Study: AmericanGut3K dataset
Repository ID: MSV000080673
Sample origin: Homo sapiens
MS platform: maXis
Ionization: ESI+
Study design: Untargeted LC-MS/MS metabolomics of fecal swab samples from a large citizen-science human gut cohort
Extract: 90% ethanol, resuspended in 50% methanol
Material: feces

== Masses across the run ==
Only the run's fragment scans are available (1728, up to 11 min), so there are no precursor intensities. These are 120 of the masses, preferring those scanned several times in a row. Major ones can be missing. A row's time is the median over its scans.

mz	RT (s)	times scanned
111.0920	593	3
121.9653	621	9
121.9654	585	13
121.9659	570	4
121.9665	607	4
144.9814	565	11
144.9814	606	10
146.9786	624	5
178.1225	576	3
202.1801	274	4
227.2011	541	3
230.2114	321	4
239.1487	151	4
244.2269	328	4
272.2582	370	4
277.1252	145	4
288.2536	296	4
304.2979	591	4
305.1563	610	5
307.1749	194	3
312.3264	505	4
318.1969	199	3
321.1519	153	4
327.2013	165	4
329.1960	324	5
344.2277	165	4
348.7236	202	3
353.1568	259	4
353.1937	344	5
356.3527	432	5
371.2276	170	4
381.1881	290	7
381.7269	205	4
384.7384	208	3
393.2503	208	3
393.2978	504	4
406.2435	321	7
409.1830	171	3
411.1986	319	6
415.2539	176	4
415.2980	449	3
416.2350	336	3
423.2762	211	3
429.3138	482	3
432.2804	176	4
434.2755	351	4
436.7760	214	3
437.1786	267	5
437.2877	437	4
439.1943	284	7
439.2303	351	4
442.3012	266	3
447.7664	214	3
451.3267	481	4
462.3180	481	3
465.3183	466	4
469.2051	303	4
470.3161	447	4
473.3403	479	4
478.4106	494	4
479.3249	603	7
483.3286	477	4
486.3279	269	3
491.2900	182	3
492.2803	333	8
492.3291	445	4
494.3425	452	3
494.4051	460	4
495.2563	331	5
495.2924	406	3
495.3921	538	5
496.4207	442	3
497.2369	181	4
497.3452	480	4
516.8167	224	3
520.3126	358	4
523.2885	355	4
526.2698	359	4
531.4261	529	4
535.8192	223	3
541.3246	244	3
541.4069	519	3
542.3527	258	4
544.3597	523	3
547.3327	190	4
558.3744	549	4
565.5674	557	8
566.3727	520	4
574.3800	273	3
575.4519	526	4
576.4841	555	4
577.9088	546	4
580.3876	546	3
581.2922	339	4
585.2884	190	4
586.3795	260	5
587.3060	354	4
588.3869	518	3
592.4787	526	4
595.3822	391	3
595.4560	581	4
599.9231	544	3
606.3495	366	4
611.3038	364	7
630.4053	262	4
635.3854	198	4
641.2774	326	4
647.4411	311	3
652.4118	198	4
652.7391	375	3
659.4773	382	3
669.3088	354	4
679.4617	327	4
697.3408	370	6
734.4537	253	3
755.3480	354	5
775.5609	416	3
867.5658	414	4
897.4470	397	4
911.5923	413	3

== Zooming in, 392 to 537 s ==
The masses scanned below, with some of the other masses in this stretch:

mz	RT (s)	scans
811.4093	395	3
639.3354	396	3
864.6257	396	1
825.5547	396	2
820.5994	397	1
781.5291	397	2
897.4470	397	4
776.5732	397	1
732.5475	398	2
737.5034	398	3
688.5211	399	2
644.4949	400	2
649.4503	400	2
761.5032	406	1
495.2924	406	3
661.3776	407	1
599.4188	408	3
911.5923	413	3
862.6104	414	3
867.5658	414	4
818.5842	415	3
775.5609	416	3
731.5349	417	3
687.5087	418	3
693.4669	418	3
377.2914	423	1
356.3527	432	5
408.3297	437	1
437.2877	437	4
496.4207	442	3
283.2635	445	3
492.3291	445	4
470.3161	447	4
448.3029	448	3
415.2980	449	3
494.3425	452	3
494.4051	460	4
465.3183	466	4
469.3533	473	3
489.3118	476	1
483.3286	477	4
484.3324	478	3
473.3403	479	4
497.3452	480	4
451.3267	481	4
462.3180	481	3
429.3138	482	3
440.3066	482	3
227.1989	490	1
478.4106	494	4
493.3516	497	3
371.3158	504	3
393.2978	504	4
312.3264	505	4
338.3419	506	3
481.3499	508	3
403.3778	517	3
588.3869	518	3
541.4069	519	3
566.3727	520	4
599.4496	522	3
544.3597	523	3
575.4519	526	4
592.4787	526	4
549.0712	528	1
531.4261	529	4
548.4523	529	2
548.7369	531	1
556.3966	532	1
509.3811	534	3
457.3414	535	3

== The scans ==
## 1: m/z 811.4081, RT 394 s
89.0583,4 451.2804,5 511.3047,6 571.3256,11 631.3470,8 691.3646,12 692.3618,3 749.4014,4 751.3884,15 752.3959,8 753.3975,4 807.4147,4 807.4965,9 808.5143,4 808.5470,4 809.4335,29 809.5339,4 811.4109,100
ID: Best ion formula, uncertain: C39H64NaO16+. This scan alone may not settle the call.
Annotated peaks:
- 451.2804 C27H40NaO4+
- 511.3047 C29H44NaO6+
- 571.3256 C31H48NaO8+
- 631.3470 C33H52NaO10+
- 753.3975 C37H62NaO14+ (C2H2O2 lost)
- 811.4109 C39H64NaO16+ precursor

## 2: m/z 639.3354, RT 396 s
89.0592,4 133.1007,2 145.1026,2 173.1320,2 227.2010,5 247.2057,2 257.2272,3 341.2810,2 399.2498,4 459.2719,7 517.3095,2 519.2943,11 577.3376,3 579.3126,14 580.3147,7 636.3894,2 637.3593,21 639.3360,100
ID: Best ion formula, uncertain: C31H52NaO12+. This scan alone may not settle the call.
Annotated peaks:
- 89.0592 C4H9O2+
- 173.1320 C13H17+
- 227.2010 C14H27O2+
- 247.2057 C17H27O+
- 257.2272 C19H29+
- 399.2498 C23H36NaO4+
- 459.2719 C25H40NaO6+
- 517.3095 C28H46NaO7+
- 579.3126 C29H48NaO10+ (C2H4O2 lost)
- 639.3360 C31H52NaO12+ precursor

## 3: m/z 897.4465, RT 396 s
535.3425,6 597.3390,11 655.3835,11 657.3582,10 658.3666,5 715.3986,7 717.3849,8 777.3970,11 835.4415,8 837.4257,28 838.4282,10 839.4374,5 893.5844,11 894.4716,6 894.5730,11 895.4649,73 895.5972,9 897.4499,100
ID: Best ion formula, uncertain: C43H70NaO18+. This scan alone may not settle the call.

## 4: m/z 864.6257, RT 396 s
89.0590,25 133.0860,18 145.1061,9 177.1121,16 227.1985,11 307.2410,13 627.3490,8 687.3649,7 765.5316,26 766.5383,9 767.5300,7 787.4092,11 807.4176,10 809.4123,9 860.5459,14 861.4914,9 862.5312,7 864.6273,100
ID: Best ion formula, uncertain: C42H90NO16+. This scan alone may not settle the call.

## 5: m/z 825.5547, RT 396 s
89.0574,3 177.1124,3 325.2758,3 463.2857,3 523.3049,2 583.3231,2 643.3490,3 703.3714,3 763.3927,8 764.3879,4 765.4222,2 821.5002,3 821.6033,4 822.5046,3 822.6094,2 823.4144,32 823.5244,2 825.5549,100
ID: Best ion formula, uncertain: C40H82NaO15+. Another ion of the same compound would help confirm this.

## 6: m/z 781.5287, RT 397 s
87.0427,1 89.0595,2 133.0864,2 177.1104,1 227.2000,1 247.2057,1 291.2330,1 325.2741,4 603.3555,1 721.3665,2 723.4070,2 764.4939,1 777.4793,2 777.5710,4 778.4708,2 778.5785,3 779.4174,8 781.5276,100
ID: Best ion formula, uncertain: C38H78NaO14+. Another ion of the same compound would help confirm this.

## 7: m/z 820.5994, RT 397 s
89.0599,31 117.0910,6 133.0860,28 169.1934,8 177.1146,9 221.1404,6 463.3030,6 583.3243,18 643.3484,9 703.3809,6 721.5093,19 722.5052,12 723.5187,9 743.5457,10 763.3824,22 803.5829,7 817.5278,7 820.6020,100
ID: Best ion formula, uncertain: C40H86NO15+.

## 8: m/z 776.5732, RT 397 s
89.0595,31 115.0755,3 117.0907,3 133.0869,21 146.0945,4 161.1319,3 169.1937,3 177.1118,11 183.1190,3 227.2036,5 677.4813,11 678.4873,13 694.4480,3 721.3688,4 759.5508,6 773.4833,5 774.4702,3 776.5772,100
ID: Likely formula C38H78O14 ([M+NH4]+, ion C38H82NO14+).
Annotated peaks:
- 89.0595 C4H9O2+
- 115.0755 C6H11O2+
- 117.0907 C6H13O2+
- 161.1319 C12H17+
- 169.1937 C12H25+
- 677.4813 C36H69O11+
- 776.5772 C38H82NO14+ precursor
Candidates for C38H78O14 [M+NH4]+, with the chance of each:
- CCCCCCCCCCCCOCCOCCOCCOCCOCCOCCOCCOCCOCCOCCOCCOCCOCCO 29%
- other 71%

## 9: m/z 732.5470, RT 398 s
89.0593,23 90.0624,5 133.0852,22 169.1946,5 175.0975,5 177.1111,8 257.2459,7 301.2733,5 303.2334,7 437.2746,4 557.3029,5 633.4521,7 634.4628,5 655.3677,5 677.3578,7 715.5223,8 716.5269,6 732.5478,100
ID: Likely formula C36H74O13 ([M+NH4]+, ion C36H78NO13+).
Annotated peaks:
- 89.0593 C4H9O2+
- 169.1946 C12H25+
- 257.2459 C16H33O2+
- 301.2733 C18H37O3+
- 633.4521 C34H65O10+
- 715.5223 C36H75O13+ (NH3 lost)
- 732.5478 C36H78NO13+ precursor
Candidates for C36H74O13 [M+NH4]+, with the chance of each:
- CCCCCCCCCCCCOCCOCCOCCOCCOCCOCCOCCOCCOCCOCCOCCOCCO 45%
- other 55%

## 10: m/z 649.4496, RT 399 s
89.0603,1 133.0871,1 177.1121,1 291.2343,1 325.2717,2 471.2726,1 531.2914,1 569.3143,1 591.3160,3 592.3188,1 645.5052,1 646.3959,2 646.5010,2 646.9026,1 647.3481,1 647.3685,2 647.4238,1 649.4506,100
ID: Best ion formula, uncertain: C32H66NaO11+. This scan alone may not settle the call.

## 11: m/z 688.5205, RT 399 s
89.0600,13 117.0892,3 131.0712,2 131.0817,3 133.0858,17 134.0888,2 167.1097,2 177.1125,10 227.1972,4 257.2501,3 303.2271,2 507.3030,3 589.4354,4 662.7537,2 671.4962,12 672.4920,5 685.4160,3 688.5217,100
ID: Best ion formula, uncertain: C34H74NO12+.
Annotated peaks:
- 89.0600 C4H9O2+
- 671.4962 C34H71O12+ (NH3 lost)
- 672.4920 C33H70NO12+ (CH4 lost)
- 688.5217 C34H74NO12+ precursor

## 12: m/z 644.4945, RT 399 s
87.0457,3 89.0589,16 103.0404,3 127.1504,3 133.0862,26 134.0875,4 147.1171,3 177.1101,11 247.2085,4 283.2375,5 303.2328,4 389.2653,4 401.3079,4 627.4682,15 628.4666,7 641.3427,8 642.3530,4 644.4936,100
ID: Likely CCCCCCCCCCCCOCCOCCOCCOCCOCCOCCOCCOCCOCCOCCO or a close isomer (C32H66O11, [M+NH4]+).
Annotated peaks:
- 89.0589 C4H9O2+
- 147.1171 C11H15+
- 303.2328 C20H31O2+
- 627.4682 C32H67O11+ (NH3 lost)
- 644.4936 C32H70NO11+ precursor

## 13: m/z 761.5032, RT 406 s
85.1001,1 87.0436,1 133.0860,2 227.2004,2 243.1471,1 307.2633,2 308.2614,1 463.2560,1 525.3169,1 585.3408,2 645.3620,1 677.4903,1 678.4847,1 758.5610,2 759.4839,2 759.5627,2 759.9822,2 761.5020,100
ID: Best ion formula, uncertain: C40H73O13+. This scan alone may not settle the call.

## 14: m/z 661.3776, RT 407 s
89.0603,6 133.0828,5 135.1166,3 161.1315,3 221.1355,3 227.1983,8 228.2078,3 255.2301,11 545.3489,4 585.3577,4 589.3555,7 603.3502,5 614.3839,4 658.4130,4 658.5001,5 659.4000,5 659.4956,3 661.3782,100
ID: Fragments with one fitting formula: 161.1315 C12H17+, 135.1166 C10H15+, 89.0603 C4H9O2+. Commonly read as 89.0603 (polyethylene glycol unit), though other structures fit. No formula scored well. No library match.

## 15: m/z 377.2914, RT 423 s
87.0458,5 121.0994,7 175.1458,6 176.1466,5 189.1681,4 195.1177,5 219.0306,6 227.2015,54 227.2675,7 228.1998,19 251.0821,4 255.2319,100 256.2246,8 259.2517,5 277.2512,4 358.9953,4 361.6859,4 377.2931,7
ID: Formula candidates: C20H41O6+ 0.12; C21H37N4O2+ 0.09. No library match.

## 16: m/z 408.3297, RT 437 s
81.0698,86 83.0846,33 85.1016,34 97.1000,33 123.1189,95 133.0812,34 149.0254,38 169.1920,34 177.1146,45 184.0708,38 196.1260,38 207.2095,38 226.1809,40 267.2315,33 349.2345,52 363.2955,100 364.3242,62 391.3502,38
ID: Fragments with one fitting formula: 97.1000 C7H13+, 85.1016 C6H13+, 83.0846 C6H11+, 81.0698 C6H9+. No formula scored well. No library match.

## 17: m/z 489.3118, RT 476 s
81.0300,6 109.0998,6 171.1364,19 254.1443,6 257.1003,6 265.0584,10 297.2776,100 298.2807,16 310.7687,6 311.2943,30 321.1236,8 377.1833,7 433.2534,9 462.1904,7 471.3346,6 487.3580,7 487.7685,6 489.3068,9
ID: Best ion formula, uncertain: C29H46O4P+. This scan alone may not settle the call.

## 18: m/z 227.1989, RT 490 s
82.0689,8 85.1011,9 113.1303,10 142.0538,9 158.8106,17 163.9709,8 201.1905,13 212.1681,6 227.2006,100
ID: Best ion formula, uncertain: C14H27O2+. This scan alone may not settle the call.

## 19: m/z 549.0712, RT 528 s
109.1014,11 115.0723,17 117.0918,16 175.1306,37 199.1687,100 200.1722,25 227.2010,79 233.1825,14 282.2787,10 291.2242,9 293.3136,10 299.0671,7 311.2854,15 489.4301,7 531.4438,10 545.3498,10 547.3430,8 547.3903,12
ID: Fragments with one fitting formula: 117.0918 C6H13O2+, 109.1014 C8H13+. No formula scored well. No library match.

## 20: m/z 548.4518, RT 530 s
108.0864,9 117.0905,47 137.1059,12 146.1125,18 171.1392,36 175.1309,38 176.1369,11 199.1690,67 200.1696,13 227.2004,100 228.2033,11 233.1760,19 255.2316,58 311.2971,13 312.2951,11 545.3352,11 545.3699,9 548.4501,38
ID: Best ion formula, uncertain: C30H62NO7+. This scan alone may not settle the call.
Annotated peaks:
- 117.0905 C6H13O2+
- 199.1690 C12H23O2+
- 227.2004 C14H27O2+
- 233.1760 C15H23NO+•
- 255.2316 C16H31O2+
- 548.4501 C30H62NO7+ precursor

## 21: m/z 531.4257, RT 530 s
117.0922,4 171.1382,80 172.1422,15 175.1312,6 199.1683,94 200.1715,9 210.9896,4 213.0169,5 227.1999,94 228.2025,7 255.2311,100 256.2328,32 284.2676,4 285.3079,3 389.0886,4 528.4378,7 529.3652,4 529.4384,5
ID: Best ion formula, uncertain: C30H59O7+.
Annotated peaks:
- 171.1382 C10H19O2+
- 199.1683 C12H23O2+
- 227.1999 C14H27O2+
- 255.2311 C16H31O2+
Candidates for C30H58O7 [M+H]+, with the chance of each:
- CCCCCCCCCCCC(=O)OCCOCCOCCOCCOC(=O)CCCCCCCCC 48%
- other 52%

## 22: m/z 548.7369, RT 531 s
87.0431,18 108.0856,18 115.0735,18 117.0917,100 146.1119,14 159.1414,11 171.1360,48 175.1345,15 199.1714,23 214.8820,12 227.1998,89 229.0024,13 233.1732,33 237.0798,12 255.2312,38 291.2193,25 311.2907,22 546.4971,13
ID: Fragments with one fitting formula: 117.0917 C6H13O2+, 87.0431 C4H7O2+. No formula scored well. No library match.

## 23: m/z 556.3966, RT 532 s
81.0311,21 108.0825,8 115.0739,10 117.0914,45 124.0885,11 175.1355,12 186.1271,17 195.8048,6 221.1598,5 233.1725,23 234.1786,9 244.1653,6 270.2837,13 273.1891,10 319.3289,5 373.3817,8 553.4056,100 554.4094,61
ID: Best ion formula, uncertain: C34H54NO5+. This scan alone may not settle the call. Much of the strong signal is not assigned to this ion.

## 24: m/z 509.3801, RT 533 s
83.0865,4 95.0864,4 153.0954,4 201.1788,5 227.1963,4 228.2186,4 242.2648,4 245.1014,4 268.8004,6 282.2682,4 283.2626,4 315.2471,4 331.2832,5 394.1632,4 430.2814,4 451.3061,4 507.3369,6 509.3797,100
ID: Best ion formula, uncertain: C30H53O6+. This scan alone may not settle the call.

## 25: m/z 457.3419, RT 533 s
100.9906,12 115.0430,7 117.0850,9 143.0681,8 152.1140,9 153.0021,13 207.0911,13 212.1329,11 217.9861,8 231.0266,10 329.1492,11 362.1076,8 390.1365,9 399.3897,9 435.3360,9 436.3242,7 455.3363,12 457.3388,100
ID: Best ion formula, uncertain: C28H45N2O3+. This scan alone may not settle the call.

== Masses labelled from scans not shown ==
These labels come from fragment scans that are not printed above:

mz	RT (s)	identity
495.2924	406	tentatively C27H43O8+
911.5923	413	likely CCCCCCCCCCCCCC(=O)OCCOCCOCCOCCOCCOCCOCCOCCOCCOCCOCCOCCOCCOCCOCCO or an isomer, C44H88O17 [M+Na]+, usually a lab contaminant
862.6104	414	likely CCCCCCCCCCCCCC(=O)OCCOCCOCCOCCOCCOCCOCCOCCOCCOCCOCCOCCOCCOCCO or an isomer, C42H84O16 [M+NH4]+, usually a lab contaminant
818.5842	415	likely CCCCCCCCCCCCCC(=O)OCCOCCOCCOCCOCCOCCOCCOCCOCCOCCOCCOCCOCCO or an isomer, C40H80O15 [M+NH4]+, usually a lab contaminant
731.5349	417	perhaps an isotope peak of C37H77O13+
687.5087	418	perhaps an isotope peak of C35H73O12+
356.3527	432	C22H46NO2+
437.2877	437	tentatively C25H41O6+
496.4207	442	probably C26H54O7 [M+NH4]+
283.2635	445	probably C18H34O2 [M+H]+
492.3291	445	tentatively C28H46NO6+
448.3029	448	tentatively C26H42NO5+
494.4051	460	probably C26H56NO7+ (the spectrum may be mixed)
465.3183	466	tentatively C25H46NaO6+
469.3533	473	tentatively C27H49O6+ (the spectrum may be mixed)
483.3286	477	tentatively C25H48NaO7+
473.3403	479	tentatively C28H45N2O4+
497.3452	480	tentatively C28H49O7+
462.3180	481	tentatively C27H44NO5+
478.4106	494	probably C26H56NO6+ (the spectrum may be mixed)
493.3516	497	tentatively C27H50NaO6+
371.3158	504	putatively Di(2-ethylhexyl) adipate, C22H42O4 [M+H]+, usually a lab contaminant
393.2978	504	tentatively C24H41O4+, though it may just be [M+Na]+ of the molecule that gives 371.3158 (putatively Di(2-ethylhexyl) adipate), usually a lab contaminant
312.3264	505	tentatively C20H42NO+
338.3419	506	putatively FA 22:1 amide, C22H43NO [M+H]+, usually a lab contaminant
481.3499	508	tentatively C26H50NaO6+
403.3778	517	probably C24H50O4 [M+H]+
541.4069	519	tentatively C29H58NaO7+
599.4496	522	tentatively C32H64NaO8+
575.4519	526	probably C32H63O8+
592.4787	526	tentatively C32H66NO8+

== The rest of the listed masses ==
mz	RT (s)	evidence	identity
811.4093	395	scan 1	tentatively C39H64NaO16+
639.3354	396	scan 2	tentatively C31H52NaO12+
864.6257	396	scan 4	tentatively C42H90NO16+, in a PEG-type series, so probably a contaminant
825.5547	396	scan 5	tentatively C40H82NaO15+
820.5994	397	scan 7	tentatively C40H86NO15+, in a PEG-type series, so probably a contaminant
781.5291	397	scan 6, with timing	probably [M+Na]+ of the molecule that gives 776.5732 (C38H78O14), in a PEG-type series, so probably a contaminant
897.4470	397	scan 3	tentatively C43H70NaO18+
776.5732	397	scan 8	probably C38H78O14 [M+NH4]+, in a PEG-type series, so probably a contaminant
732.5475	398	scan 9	probably C36H74O13 [M+NH4]+, in a PEG-type series, so probably a contaminant
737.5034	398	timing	probably [M+Na]+ of the molecule that gives 732.5475 (C36H74O13), in a PEG-type series, so probably a contaminant
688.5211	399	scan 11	tentatively C34H74NO12+, in a PEG-type series, so probably a contaminant
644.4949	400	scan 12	likely CCCCCCCCCCCCOCCOCCOCCOCCOCCOCCOCCOCCOCCOCCO or an isomer, C32H66O11 [M+NH4]+, usually a lab contaminant
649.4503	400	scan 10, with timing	probably [M+Na]+ of the molecule that gives 644.4949 (likely CCCCCCCCCCCCOCCOCCOCCOCCOCCOCCOCCOCCOCCOCCO or an isomer), usually a lab contaminant
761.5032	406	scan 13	tentatively C40H73O13+
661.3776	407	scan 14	unassigned
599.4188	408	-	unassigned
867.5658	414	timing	probably [M+Na]+ of the molecule that gives 862.6104 (C42H84O16), usually a lab contaminant
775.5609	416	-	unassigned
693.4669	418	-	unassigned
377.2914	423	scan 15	unassigned
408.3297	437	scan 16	unassigned
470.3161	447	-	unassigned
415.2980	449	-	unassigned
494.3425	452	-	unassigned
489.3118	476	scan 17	tentatively C29H46O4P+
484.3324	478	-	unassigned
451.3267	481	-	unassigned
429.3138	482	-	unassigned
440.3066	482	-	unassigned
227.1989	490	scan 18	tentatively C14H27O2+
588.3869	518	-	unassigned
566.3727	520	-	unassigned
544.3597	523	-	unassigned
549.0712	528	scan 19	unassigned
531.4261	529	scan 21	tentatively C30H59O7+
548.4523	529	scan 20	tentatively C30H62NO7+
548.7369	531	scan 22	unassigned
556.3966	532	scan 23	tentatively C34H54NO5+ (the spectrum may be mixed)
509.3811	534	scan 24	tentatively C30H53O6+
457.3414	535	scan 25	tentatively C28H45N2O3+

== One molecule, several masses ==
- At 397 s, 2 masses probably come from one molecule, C38H78O14, in a PEG-type series, so probably a contaminant: 776.5732 [M+NH4]+ and 781.5291 [M+Na]+.
- At 398 s, 2 masses probably come from one molecule, C36H74O13, in a PEG-type series, so probably a contaminant: 732.5475 [M+NH4]+ and 737.5034 [M+Na]+.
- At 400 s, 2 masses probably come from one molecule, likely CCCCCCCCCCCCOCCOCCOCCOCCOCCOCCOCCOCCOCCOCCO or an isomer (C32H66O11), usually a lab contaminant: 644.4949 [M+NH4]+ and 649.4503 [M+Na]+.
- At 414 s, 2 masses probably come from one molecule, likely CCCCCCCCCCCCCC(=O)OCCOCCOCCOCCOCCOCCOCCOCCOCCOCCOCCOCCOCCOCCO or an isomer (C42H84O16), usually a lab contaminant: 862.6104 [M+NH4]+ and 867.5658 [M+Na]+.